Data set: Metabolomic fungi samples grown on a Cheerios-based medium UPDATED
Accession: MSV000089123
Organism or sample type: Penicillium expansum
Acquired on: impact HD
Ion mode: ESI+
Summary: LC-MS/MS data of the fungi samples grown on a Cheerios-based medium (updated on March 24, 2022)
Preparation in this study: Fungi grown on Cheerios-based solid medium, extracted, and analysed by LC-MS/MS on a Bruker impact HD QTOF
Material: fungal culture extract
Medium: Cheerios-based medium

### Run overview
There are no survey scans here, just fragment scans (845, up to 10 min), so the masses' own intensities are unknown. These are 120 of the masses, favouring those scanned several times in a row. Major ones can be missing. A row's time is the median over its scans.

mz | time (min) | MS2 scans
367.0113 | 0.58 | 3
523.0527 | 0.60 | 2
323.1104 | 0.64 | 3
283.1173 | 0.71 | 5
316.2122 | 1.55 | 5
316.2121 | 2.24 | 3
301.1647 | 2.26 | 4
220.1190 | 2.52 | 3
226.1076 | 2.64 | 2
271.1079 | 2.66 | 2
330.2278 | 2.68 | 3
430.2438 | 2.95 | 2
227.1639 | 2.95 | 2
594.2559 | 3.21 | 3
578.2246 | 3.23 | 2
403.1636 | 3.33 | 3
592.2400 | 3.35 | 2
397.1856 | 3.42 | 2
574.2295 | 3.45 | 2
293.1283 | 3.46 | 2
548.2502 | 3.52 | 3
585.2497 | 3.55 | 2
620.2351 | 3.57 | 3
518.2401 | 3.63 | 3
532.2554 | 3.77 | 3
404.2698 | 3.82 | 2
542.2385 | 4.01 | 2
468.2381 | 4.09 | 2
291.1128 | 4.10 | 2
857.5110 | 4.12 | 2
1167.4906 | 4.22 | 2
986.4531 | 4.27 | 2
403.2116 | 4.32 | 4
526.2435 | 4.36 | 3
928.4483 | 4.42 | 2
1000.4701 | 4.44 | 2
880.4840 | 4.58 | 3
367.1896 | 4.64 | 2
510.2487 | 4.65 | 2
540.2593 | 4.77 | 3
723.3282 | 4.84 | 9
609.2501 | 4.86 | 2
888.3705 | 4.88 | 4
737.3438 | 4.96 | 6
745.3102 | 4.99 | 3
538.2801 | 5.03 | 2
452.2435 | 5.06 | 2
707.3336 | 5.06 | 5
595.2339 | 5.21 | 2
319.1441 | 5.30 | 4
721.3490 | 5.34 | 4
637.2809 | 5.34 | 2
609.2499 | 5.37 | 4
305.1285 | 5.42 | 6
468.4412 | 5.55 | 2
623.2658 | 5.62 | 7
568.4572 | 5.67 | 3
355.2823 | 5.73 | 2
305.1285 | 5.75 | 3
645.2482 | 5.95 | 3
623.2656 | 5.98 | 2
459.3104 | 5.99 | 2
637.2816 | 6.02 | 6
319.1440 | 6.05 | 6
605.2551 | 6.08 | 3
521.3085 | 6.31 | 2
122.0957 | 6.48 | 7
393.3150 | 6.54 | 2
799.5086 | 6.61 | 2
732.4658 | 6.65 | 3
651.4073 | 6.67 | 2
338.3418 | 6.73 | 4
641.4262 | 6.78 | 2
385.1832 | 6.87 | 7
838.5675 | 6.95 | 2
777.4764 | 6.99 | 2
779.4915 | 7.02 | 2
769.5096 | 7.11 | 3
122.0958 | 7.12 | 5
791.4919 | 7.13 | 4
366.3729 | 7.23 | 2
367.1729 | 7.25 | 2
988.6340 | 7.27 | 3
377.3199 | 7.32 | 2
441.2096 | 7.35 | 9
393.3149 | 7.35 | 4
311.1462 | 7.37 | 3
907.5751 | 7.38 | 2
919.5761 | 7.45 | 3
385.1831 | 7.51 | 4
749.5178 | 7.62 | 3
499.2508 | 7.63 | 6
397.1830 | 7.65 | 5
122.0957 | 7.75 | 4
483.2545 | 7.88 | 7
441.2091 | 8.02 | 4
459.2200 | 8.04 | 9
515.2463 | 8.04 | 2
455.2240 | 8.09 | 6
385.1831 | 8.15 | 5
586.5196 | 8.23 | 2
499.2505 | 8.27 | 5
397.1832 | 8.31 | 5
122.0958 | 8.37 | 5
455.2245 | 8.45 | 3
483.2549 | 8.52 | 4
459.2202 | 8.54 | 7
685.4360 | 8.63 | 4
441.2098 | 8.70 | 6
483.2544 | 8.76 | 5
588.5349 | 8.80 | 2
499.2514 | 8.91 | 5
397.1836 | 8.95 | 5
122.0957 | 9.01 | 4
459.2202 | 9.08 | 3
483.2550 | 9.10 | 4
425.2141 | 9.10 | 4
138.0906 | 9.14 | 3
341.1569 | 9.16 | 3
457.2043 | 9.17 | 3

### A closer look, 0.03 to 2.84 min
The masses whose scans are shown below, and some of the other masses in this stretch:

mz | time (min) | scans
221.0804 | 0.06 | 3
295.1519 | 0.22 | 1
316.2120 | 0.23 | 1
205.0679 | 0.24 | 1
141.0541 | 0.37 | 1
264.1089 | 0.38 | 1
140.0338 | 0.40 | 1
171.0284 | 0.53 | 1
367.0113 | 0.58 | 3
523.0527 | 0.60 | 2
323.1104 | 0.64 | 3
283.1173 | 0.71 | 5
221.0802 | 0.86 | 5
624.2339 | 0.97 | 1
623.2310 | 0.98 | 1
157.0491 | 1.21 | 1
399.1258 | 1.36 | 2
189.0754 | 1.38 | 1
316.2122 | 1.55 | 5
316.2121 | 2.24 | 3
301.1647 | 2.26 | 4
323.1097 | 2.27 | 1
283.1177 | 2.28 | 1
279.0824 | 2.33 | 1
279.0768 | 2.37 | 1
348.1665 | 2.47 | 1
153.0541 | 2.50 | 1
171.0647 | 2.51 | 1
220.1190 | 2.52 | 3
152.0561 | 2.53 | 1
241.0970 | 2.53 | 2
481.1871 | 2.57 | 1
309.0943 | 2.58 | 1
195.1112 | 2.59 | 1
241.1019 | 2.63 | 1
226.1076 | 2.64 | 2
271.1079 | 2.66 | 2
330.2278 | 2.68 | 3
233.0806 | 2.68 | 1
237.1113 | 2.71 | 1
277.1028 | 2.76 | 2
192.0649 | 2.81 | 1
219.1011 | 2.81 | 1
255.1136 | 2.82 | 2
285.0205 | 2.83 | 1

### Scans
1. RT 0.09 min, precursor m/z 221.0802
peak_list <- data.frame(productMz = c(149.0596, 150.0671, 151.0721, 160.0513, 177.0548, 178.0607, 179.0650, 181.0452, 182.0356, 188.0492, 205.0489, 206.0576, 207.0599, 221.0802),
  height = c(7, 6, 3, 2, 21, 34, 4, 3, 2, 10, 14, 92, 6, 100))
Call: Likely Eugenitin, COc1cc2oc(C)cc(=O)c2c(O)c1C or a close isomer (C12H12O4, [M+H]+). Likely class: Benzopyrans.
Annotated peaks: 149.0596 C9H9O2+ loss of C3H4O2; 177.0548 C10H9O3+ loss of C2H4O; 205.0489 C11H9O4+ loss of CH4; 206.0576 C11H10O4+•; 221.0802 C12H13O4+ precursor
Possible structures for C12H12O4 [M+H]+ (probability): 37% Eugenitin, COc1cc2oc(C)cc(=O)c2c(O)c1C; 6% 2,6-dimethyl-5-methoxyl-7-hydroxylchromone, COc1c(C)c(O)cc2oc(C)cc(=O)c12; 4% Isoeugenitin, COc1cc(O)c2c(=O)cc(C)oc2c1C; 53% not listed

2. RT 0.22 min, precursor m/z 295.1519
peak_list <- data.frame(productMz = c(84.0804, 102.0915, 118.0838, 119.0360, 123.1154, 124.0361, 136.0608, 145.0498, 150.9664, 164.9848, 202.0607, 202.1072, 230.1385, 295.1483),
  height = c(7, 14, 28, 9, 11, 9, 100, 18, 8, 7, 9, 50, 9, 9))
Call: Fragments with one fitting formula: 102.0915 C5H12NO+, 84.0804 C5H10N+.

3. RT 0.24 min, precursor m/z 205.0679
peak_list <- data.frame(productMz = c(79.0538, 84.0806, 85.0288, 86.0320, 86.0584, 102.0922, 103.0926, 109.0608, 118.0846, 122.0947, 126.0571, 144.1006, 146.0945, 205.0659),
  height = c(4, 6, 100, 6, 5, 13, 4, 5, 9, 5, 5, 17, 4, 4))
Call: [M+Na]+ of C6H14O6; a weak lead is Mannitol, OCC(O)C(O)C(O)C(O)CO or something close to it. This spectrum alone may not be enough to confirm it.
Annotated peaks: 79.0538 C6H7+; 85.0288 C4H5O2+; 205.0659 C6H14NaO6+ precursor

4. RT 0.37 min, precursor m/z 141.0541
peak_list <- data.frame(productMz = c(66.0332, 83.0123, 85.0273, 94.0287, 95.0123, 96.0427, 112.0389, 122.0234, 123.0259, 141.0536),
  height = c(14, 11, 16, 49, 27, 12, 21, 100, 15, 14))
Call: The ion is C7H9O3+. Possibly formed in the source.

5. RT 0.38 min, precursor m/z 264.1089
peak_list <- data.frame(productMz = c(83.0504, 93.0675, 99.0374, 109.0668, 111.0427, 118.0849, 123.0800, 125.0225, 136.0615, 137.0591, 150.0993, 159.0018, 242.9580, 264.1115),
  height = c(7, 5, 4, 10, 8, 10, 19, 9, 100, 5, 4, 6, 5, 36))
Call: Likely formula C11H13N5O3 ([M+H]+, ion C11H14N5O3+).
Annotated peaks: 123.0800 C8H11O+; 125.0225 C6H5O3+; 136.0615 C5H6N5+; 137.0591 C8H9O2+
Possible structures for C11H13N5O3 [M+H]+ (probability): 28% Neplanocin A, Nc1ncnc2c1ncn2C1C=C(CO)C(O)C1O; 7% 6-oxo-6-(7H-purin-6-ylamino)hexanoic acid, O=C(O)CCCCC(=O)Nc1ncnc2nc[nH]c12; 3% 2-(6-aminopurin-9-yl)-5-ethenyloxolane-3,4-diol, C=CC1OC(n2cnc3c(N)ncnc32)C(O)C1O; 62% not listed

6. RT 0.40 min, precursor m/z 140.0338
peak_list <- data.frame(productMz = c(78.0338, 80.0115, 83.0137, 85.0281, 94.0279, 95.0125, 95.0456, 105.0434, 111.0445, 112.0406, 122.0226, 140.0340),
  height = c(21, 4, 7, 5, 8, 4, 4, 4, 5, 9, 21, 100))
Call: [M+H]+ of C6H5NO3; best candidate, uncertain: 6-hydroxynicotinate, O=C(O)c1ccc(=O)[nH]c1. Likely class: Pyridines and derivatives.
Annotated peaks: 78.0338 C5H4N+ loss of CH2O3; 85.0281 C4H5O2+ loss of C2HNO; 94.0279 C5H4NO+ loss of CH2O2; 95.0125 C5H3O2+ loss of CH3NO; 122.0226 C6H4NO2+ loss of H2O; 140.0340 C6H6NO3+ precursor
Possible structures for C6H5NO3 [M+H]+ (probability): 53% 6-hydroxynicotinate, O=C(O)c1ccc(=O)[nH]c1; 47% not listed

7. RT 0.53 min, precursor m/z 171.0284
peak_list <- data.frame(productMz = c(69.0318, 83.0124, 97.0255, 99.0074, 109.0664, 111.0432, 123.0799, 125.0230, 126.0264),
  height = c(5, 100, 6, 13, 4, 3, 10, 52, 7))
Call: The ion is C7H7O5+.
Annotated peaks: 83.0124 C4H3O2+ loss of C3H4O3; 99.0074 C4H3O3+ loss of C3H4O2; 125.0230 C6H5O3+ loss of CH2O2

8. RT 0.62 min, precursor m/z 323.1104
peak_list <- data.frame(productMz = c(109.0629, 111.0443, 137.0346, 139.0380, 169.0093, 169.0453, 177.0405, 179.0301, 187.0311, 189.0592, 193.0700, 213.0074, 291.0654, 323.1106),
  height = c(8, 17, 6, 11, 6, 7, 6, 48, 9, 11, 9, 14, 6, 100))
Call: Best ion formula, uncertain: C14H20NaO7+.
Annotated peaks: 109.0629 C5H10NaO+; 111.0443 C6H7O2+; 139.0380 C7H7O3+; 169.0093 C5H6NaO5+; 179.0301 C7H8NaO4+; 193.0700 C7H13O6+; 323.1106 C14H20NaO7+ precursor

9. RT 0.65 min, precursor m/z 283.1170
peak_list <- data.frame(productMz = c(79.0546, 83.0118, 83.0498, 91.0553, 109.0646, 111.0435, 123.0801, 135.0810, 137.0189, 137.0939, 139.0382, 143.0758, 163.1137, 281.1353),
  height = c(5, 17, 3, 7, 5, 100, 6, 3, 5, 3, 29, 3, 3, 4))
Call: Likely formula C14H18O6 ([M+H]+, ion C14H19O6+).
Annotated peaks: 79.0546 C6H7+; 83.0118 C4H3O2+; 109.0646 C7H9O+; 111.0435 C6H7O2+; 123.0801 C8H11O+; 139.0382 C7H7O3+

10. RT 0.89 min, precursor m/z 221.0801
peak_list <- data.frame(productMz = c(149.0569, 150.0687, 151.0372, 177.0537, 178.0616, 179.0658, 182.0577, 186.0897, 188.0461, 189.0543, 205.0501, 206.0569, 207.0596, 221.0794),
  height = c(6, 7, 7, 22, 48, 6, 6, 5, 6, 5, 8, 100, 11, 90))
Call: Likely Eugenitin, COc1cc2oc(C)cc(=O)c2c(O)c1C or a close isomer (C12H12O4, [M+H]+). Likely class: Benzopyrans.
Annotated peaks: 177.0537 C10H9O3+ loss of C2H4O; 178.0616 C10H10O3+•; 189.0543 C11H9O3+ loss of CH4O; 206.0569 C11H10O4+•; 221.0794 C12H13O4+ precursor
Possible structures for C12H12O4 [M+H]+ (probability): 36% Eugenitin, COc1cc2oc(C)cc(=O)c2c(O)c1C; 6% 2,6-dimethyl-5-methoxyl-7-hydroxylchromone, COc1c(C)c(O)cc2oc(C)cc(=O)c12; 4% Isoeugenitin, COc1cc(O)c2c(=O)cc(C)oc2c1C; 54% not listed

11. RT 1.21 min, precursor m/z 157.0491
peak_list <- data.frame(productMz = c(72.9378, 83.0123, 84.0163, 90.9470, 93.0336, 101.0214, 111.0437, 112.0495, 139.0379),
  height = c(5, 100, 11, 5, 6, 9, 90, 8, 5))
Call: Likely formula C7H8O4 ([M+H]+, ion C7H9O4+).
Annotated peaks: 83.0123 C4H3O2+ loss of C3H6O2; 93.0336 C6H5O+ loss of CH2O2 + H2O; 111.0437 C6H7O2+ loss of CH2O2; 139.0379 C7H7O3+ loss of H2O
Possible structures for C7H8O4 [M+H]+ (probability): 9% Deoxypatulinic acid, O=C(O)CC1=COCCC1=O; 5% 2,5-bis(hydroxymethyl)pyran-4-one, O=c1cc(CO)occ1CO; 86% not listed

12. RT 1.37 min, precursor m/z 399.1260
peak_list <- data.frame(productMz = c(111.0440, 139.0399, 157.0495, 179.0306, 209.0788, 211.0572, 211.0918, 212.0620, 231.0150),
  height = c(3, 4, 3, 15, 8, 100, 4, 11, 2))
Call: The ion is C16H24NaO10+.
Annotated peaks: 179.0306 C7H8NaO4+; 211.0572 C8H12NaO5+

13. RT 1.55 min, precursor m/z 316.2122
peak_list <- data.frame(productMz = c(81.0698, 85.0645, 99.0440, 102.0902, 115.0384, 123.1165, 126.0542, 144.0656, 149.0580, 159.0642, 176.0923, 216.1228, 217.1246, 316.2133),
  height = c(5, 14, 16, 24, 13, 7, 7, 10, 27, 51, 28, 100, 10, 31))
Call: Likely formula C16H29NO5 ([M+H]+, ion C16H30NO5+).
Annotated peaks: 81.0698 C6H9+; 85.0645 C5H9O+; 99.0440 C5H7O2+; 102.0902 C5H12NO+; 115.0384 C5H7O3+; 123.1165 C9H15+; 126.0542 C6H8NO2+; 144.0656 C6H10NO3+; 159.0642 C7H11O4+; 216.1228 C10H18NO4+; 316.2133 C16H30NO5+ precursor
Possible structures for C16H29NO5 [M+H]+ (probability): 62% COC(=O)CCC(=O)OCCN1C(C)(C)CC(O)CC1(C)C; 6% C=C(CC(=O)OC)OOCCN1C(C)(C)CC(O)CC1(C)C; 3% COC(=O)CCC(=O)OCCN1C(C)(C)CCC(O)C1(C)C; 29% not listed

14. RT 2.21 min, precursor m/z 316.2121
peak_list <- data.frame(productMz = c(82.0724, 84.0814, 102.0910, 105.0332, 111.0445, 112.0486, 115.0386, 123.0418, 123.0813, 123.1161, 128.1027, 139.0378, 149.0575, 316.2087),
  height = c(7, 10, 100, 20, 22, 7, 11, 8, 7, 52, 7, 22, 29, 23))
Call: Likely formula C16H29NO5 ([M+H]+, ion C16H30NO5+).
Annotated peaks: 84.0814 C5H10N+; 102.0910 C5H12NO+; 105.0332 C7H5O+; 111.0445 C6H7O2+; 115.0386 C5H7O3+; 123.1161 C9H15+; 139.0378 C7H7O3+; 316.2087 C16H30NO5+ precursor
Possible structures for C16H29NO5 [M+H]+ (probability): 21% COC(=O)CCC(=O)OCCN1C(C)(C)CC(O)CC1(C)C; 6% COC(=O)CCC(=O)OC1CC(C)(C)N(CCO)C(C)(C)C1 (in silico); 73% not listed

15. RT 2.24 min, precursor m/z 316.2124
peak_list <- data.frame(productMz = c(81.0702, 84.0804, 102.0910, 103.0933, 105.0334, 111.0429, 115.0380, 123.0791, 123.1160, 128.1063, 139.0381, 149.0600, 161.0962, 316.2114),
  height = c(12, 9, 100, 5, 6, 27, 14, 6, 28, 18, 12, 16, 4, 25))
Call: Likely formula C16H29NO5 ([M+H]+, ion C16H30NO5+). A better scan would help confirm this.
Annotated peaks: 81.0702 C6H9+; 84.0804 C5H10N+; 102.0910 C5H12NO+; 105.0334 C7H5O+; 111.0429 C6H7O2+; 115.0380 C5H7O3+; 123.0791 C8H11O+; 123.1160 C9H15+; 128.1063 C7H14NO+; 139.0381 C7H7O3+; 149.0600 C9H9O2+; 161.0962 C11H13O+; 316.2114 C16H30NO5+ precursor
Possible structures for C16H29NO5 [M+H]+ (probability): 9% COC(=O)CCC(=O)OCCN1C(C)(C)CC(O)CC1(C)C; 3% CC1(C)CC(OC(=O)CCCC(=O)O)CC(C)(C)N1CCO (in silico); 88% not listed

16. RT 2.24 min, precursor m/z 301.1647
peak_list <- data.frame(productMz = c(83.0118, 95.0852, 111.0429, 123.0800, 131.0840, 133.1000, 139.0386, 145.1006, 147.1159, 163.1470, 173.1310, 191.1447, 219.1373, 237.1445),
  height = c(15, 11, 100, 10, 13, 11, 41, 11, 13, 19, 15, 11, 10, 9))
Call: Best ion formula, uncertain: C15H25O6+.
Annotated peaks: 83.0118 C4H3O2+; 95.0852 C7H11+; 111.0429 C6H7O2+; 123.0800 C8H11O+; 133.1000 C10H13+; 139.0386 C7H7O3+; 145.1006 C11H13+; 147.1159 C11H15+; 163.1470 C12H19+; 173.1310 C13H17+; 219.1373 C14H19O2+

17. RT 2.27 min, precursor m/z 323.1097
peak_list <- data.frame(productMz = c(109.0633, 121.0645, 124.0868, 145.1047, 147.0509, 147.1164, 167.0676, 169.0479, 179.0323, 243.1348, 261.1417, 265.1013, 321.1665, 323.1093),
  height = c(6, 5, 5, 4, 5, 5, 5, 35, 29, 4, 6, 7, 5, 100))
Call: Fragments with one fitting formula: 121.0645 C8H9O+.

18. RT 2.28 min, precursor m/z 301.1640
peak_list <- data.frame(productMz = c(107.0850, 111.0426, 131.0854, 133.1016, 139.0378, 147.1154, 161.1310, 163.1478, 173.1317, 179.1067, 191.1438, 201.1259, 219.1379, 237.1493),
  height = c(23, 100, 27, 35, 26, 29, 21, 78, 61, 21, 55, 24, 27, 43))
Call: Best ion formula, uncertain: C15H25O6+.
Annotated peaks: 107.0850 C8H11+; 131.0854 C10H11+; 133.1016 C10H13+; 139.0378 C7H7O3+; 147.1154 C11H15+; 161.1310 C12H17+; 163.1478 C12H19+; 173.1317 C13H17+; 179.1067 C11H15O2+; 201.1259 C14H17O+; 219.1379 C14H19O2+

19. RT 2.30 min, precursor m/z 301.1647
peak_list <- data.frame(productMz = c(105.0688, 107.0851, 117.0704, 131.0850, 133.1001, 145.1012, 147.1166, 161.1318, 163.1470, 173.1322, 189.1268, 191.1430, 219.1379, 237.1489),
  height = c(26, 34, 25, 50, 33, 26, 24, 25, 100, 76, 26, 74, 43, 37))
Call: Best ion formula, uncertain: C15H25O6+.
Annotated peaks: 105.0688 C8H9+; 107.0851 C8H11+; 117.0704 C9H9+; 131.0850 C10H11+; 133.1001 C10H13+; 145.1012 C11H13+; 147.1166 C11H15+; 161.1318 C12H17+; 163.1470 C12H19+; 173.1322 C13H17+; 189.1268 C13H17O+; 191.1430 C13H19O+; 219.1379 C14H19O2+; 237.1489 C14H21O3+ loss of CH2O2 + H2O

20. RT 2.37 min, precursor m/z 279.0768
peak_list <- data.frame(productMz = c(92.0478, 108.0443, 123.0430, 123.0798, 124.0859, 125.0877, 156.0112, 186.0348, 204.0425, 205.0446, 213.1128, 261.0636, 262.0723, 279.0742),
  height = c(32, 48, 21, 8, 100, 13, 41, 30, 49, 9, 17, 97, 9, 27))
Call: Fragments with one fitting formula: 108.0443 C6H6NO+.

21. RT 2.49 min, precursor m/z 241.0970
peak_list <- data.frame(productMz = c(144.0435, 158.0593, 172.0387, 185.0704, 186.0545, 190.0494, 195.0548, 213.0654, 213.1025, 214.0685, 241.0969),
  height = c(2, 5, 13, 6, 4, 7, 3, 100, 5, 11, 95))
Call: Likely formula C14H12N2O2 ([M+H]+, ion C14H13N2O2+).
Annotated peaks: 158.0593 C10H8NO+ loss of C4H5NO; 172.0387 C10H6NO2+ loss of C4H7N; 185.0704 C11H9N2O+ loss of C3H4O; 213.0654 C12H9N2O2+ loss of C2H4; 213.1025 C13H13N2O+ loss of CO; 241.0969 C14H13N2O2+ precursor

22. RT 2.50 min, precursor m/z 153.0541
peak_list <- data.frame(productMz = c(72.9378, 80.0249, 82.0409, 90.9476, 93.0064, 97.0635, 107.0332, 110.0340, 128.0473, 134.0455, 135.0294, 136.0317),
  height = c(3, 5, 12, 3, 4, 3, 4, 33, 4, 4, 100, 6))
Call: The ion is C8H9O3+. A better scan would help confirm this. Some main peaks are unassigned, so the spectrum may be mixed.

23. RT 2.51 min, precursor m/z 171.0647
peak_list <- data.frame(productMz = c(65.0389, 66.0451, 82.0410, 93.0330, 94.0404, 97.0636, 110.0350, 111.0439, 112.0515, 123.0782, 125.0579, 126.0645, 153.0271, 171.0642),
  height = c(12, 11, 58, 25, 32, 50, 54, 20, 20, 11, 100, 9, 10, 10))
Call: Likely formula C8H10O4 ([M+H]+, ion C8H11O4+).
Annotated peaks: 65.0389 C5H5+; 93.0330 C6H5O+ loss of C2H6O3; 94.0404 C6H6O+•; 97.0636 C6H9O+ loss of C2H2O3; 110.0350 C6H6O2+•; 111.0439 C6H7O2+ loss of C2H4O2; 171.0642 C8H11O4+ precursor
Possible structures for C8H10O4 [M+H]+ (probability): 47% Penicillic acid, C=C(C)C(=O)C(=CC(=O)O)OC; 8% 5-hydroxy-4-methoxy-5-prop-1-en-2-ylfuran-2-one, C=C(C)C1(O)OC(=O)C=C1OC; 6% Aspersclerotiorone G, C=C(OC)C1(O)OC(=O)C=C1C; 5% 3-methoxy-6,6-dimethylpyran-2,5-dione, COC1=CC(=O)C(C)(C)OC1=O; 34% not listed

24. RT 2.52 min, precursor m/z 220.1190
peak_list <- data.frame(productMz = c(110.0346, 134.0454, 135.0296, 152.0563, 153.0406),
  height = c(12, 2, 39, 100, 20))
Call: Likely formula C10H13N5O ([M+H]+, ion C10H14N5O+). Likely class: Imidazopyrimidines.
Annotated peaks: 110.0346 C4H4N3O+; 135.0296 C5H3N4O+ loss of C5H11N; 152.0563 C5H6N5O+ loss of C5H8
Possible structures for C10H13N5O [M+H]+ (probability): 7% 2-amino-9-cyclopentyl-1H-purin-6-one, Nc1nc2c(ncn2C2CCCC2)c(=O)[nH]1; 4% 6-pent-4-enoxy-7H-purin-2-amine, C=CCCCOc1nc(N)nc2nc[nH]c12; 89% not listed

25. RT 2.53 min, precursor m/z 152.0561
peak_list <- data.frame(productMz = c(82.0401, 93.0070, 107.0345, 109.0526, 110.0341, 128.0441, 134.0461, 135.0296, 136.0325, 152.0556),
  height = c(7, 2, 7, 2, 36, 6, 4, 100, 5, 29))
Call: Level 2: guanine | C5H5N5O | [M+H]+ | Nc1nc(=O)c2[nH]cnc2[nH]1 Could also be Isoguanine (Nc1nc(=O)[nH]c2nc[nH]c12). Class: Organoheterocyclic compounds > Imidazopyrimidines.
Annotated peaks: 110.0341 C4H4N3O+ loss of CH2N2; 134.0461 C5H4N5+ loss of H2O; 135.0296 C5H3N4O+ loss of NH3; 152.0556 C5H6N5O+ precursor

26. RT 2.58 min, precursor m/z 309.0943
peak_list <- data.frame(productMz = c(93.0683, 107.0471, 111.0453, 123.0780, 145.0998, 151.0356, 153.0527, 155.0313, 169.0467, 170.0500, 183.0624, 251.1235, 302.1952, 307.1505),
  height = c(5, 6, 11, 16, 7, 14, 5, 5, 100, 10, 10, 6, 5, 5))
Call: Best ion formula, uncertain: C13H18NaO7+.
Annotated peaks: 107.0471 C5H8NaO+; 123.0780 C6H12NaO+; 145.0998 C11H13+; 151.0356 C6H8NaO3+; 155.0313 C5H8NaO4+; 169.0467 C6H10NaO4+; 183.0624 C7H12NaO4+

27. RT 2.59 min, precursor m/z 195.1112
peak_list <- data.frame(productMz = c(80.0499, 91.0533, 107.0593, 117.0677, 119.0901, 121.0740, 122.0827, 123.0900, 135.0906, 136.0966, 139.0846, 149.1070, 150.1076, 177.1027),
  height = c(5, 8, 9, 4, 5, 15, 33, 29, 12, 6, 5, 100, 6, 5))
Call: Likely formula C10H14N2O2 ([M+H]+, ion C10H15N2O2+). Likely class: Diazines.
Annotated peaks: 80.0499 C5H6N+; 91.0533 C7H7+; 107.0593 C6H7N2+ loss of C4H8O2; 122.0827 C7H10N2+•; 135.0906 C8H11N2+ loss of C2H4O2; 149.1070 C9H13N2+ loss of CH2O2
Possible structures for C10H14N2O2 [M+H]+ (probability): 10% 4-(5,6-dimethylpyrazin-2-yl)butanoic acid, Cc1ncc(CCCC(=O)O)nc1C; 7% Cc1cnc(C)c(CCCC(=O)O)n1 (in silico); 4% Cc1cnc(CCCC(=O)O)c(C)n1 (in silico); 79% not listed

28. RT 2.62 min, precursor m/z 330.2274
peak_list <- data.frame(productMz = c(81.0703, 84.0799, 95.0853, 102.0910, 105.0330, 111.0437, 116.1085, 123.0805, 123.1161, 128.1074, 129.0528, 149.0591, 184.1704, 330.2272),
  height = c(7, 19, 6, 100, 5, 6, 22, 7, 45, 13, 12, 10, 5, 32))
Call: Likely formula C17H31NO5 ([M+H]+, ion C17H32NO5+).
Annotated peaks: 81.0703 C6H9+; 84.0799 C5H10N+; 95.0853 C7H11+; 102.0910 C5H12NO+; 105.0330 C7H5O+; 111.0437 C6H7O2+; 123.0805 C8H11O+; 123.1161 C9H15+; 128.1074 C7H14NO+; 149.0591 C9H9O2+; 330.2272 C17H32NO5+ precursor
Possible structures for C17H31NO5 [M+H]+ (probability): 19% CCOC(=O)CCC(=O)OC1CC(C)(C)N(CCO)C(C)(C)C1 (in silico); 81% not listed

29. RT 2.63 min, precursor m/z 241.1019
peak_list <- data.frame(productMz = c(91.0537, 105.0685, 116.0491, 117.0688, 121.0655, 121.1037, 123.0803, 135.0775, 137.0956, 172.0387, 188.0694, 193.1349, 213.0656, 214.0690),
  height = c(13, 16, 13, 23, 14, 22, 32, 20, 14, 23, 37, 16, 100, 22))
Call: Fragments with one fitting formula: 137.0956 C9H13O+, 123.0803 C8H11O+, 117.0688 C9H9+, 91.0537 C7H7+.

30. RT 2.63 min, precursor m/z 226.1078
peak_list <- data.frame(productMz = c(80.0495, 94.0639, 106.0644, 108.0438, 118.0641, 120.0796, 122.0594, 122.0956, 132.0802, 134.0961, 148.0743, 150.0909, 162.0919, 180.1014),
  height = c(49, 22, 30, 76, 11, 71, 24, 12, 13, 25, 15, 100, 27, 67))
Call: Likely formula C11H15NO4 ([M+H]+, ion C11H16NO4+).
Annotated peaks: 80.0495 C5H6N+; 94.0639 C6H8N+; 106.0644 C7H8N+; 108.0438 C6H6NO+; 118.0641 C8H8N+; 120.0796 C8H10N+; 122.0594 C7H8NO+; 122.0956 C8H12N+; 132.0802 C9H10N+ loss of C2H6O4; 134.0961 C9H12N+ loss of C2H4O4; 148.0743 C9H10NO+ loss of C2H6O3; 150.0909 C9H12NO+ loss of C2H4O3; 180.1014 C10H14NO2+ loss of CH2O2

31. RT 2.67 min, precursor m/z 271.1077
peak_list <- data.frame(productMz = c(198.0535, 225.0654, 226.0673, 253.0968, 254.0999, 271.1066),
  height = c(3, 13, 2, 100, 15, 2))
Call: Likely formula C15H14N2O3 ([M+H]+, ion C15H15N2O3+).
Annotated peaks: 225.0654 C13H9N2O2+ loss of C2H6O; 253.0968 C15H13N2O2+ loss of H2O; 271.1066 C15H15N2O3+ precursor
Possible structures for C15H14N2O3 [M+H]+ (probability): 8% O=C1c2c([nH]c3ccccc3c2=O)C2(O)CCCCN12 (in silico); 7% Cn1c2c(c(=O)c3ccccc31)C(=O)N1CCCC21O; 85% not listed

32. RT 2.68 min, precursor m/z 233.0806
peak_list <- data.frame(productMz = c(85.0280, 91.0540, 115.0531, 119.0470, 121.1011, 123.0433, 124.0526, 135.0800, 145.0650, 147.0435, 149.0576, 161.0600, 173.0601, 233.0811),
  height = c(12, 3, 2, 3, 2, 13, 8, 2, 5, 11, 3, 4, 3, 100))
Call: Likely formula C13H12O4 ([M+H]+, ion C13H13O4+).
Annotated peaks: 85.0280 C4H5O2+; 91.0540 C7H7+; 115.0531 C9H7+; 123.0433 C7H7O2+; 135.0800 C9H11O+ loss of C4H2O3; 145.0650 C10H9O+ loss of C3H4O3; 147.0435 C9H7O2+ loss of C4H6O2; 161.0600 C10H9O2+ loss of C3H4O2; 233.0811 C13H13O4+ precursor
Possible structures for C13H12O4 [M+H]+ (probability): 36% 2-[(3,5-dihydroxyphenyl)methyl]-6-methylpyran-4-one, Cc1cc(=O)cc(Cc2cc(O)cc(O)c2)o1; 64% not listed

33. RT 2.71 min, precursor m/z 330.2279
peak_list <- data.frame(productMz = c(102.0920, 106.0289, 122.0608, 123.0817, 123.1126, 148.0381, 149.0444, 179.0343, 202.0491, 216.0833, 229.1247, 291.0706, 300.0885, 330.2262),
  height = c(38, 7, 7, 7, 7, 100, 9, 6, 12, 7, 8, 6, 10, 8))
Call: Likely formula C17H31NO5 ([M+H]+, ion C17H32NO5+). Likely class: Fatty Acyls. A better scan would help confirm this.
Annotated peaks: 106.0289 C6H4NO+; 148.0381 C8H6NO2+; 330.2262 C17H32NO5+ precursor
Possible structures for C17H31NO5 [M+H]+ (probability): 16% CCOC(=O)CCC(=O)OC1CC(C)(C)N(CCO)C(C)(C)C1 (in silico); 3% CCOC(=O)CCC(=O)OC(C)N1C(C)(C)CC(O)CC1(C)C; 81% not listed

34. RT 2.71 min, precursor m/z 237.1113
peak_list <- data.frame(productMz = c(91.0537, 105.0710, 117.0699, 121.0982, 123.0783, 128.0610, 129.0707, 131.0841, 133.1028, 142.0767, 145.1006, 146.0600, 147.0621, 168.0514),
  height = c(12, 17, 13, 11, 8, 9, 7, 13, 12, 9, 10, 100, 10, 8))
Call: Best ion formula, uncertain: C13H17O4+. A better scan would help confirm this. Some main peaks are unassigned, so the spectrum may be mixed.

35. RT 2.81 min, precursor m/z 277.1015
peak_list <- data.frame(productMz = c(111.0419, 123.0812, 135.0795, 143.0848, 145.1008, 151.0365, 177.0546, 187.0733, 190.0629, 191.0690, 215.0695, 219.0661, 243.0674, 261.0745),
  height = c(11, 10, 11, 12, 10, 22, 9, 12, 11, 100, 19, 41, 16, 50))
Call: Fragments with one fitting formula: 145.1008 C11H13+, 143.0848 C11H11+.

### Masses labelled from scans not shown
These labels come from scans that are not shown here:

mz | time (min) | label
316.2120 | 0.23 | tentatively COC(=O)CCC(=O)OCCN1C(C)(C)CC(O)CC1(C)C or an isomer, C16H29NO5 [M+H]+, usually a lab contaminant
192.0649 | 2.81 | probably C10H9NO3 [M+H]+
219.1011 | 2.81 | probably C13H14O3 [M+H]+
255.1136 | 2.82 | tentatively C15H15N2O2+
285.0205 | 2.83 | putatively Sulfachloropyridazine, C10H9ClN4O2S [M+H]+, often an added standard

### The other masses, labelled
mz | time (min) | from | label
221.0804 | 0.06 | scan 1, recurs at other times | likely Eugenitin or an isomer, C12H12O4 [M+H]+ (perhaps background, or a peak's tail)
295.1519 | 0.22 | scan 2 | not assigned
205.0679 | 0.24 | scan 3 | tentatively Mannitol or an isomer, C6H14O6 [M+Na]+
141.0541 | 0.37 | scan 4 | probably C7H9O3+
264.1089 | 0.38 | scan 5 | probably C11H13N5O3 [M+H]+
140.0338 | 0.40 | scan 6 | tentatively 6-hydroxynicotinate, C6H5NO3 [M+H]+
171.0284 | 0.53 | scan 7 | C7H7O5+
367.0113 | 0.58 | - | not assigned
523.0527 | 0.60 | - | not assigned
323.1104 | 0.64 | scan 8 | tentatively C14H20NaO7+
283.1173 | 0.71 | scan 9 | probably C14H18O6 [M+H]+
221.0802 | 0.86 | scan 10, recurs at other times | likely Eugenitin or an isomer, C12H12O4 [M+H]+ (perhaps background, or a peak's tail)
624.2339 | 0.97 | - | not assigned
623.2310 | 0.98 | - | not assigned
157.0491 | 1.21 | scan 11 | probably C7H8O4 [M+H]+
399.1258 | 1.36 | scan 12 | C16H24NaO10+
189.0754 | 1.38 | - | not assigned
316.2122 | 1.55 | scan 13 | probably C16H29NO5 [M+H]+
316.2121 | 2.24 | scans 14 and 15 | probably C16H29NO5 [M+H]+
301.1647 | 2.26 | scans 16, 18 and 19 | tentatively C15H25O6+
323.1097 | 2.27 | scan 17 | not assigned
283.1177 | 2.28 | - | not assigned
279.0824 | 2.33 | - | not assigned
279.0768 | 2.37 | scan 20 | not assigned
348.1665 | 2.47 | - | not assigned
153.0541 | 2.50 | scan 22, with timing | probably [M+H-H2O]+ of the molecule that gives 171.0647 (C8H10O4)
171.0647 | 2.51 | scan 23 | probably C8H10O4 [M+H]+
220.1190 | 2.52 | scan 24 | probably C10H13N5O [M+H]+
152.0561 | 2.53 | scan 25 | putatively guanine or an isomer, C5H5N5O [M+H]+
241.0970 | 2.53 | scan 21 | probably C14H12N2O2 [M+H]+
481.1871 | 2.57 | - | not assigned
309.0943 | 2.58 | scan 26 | tentatively C13H18NaO7+
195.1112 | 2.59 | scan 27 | probably C10H14N2O2 [M+H]+
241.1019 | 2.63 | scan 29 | not assigned
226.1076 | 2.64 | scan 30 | probably C11H15NO4 [M+H]+
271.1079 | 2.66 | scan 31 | probably C15H14N2O3 [M+H]+
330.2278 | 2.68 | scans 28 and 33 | probably C17H31NO5 [M+H]+
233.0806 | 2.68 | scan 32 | probably C13H12O4 [M+H]+
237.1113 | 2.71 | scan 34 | tentatively C13H17O4+ (the spectrum may be mixed)
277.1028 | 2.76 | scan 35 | not assigned

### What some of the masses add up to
- At 2.51 min, 2 masses probably come from one molecule, C8H10O4: 171.0647 [M+H]+ and 153.0541 [M+H-H2O]+.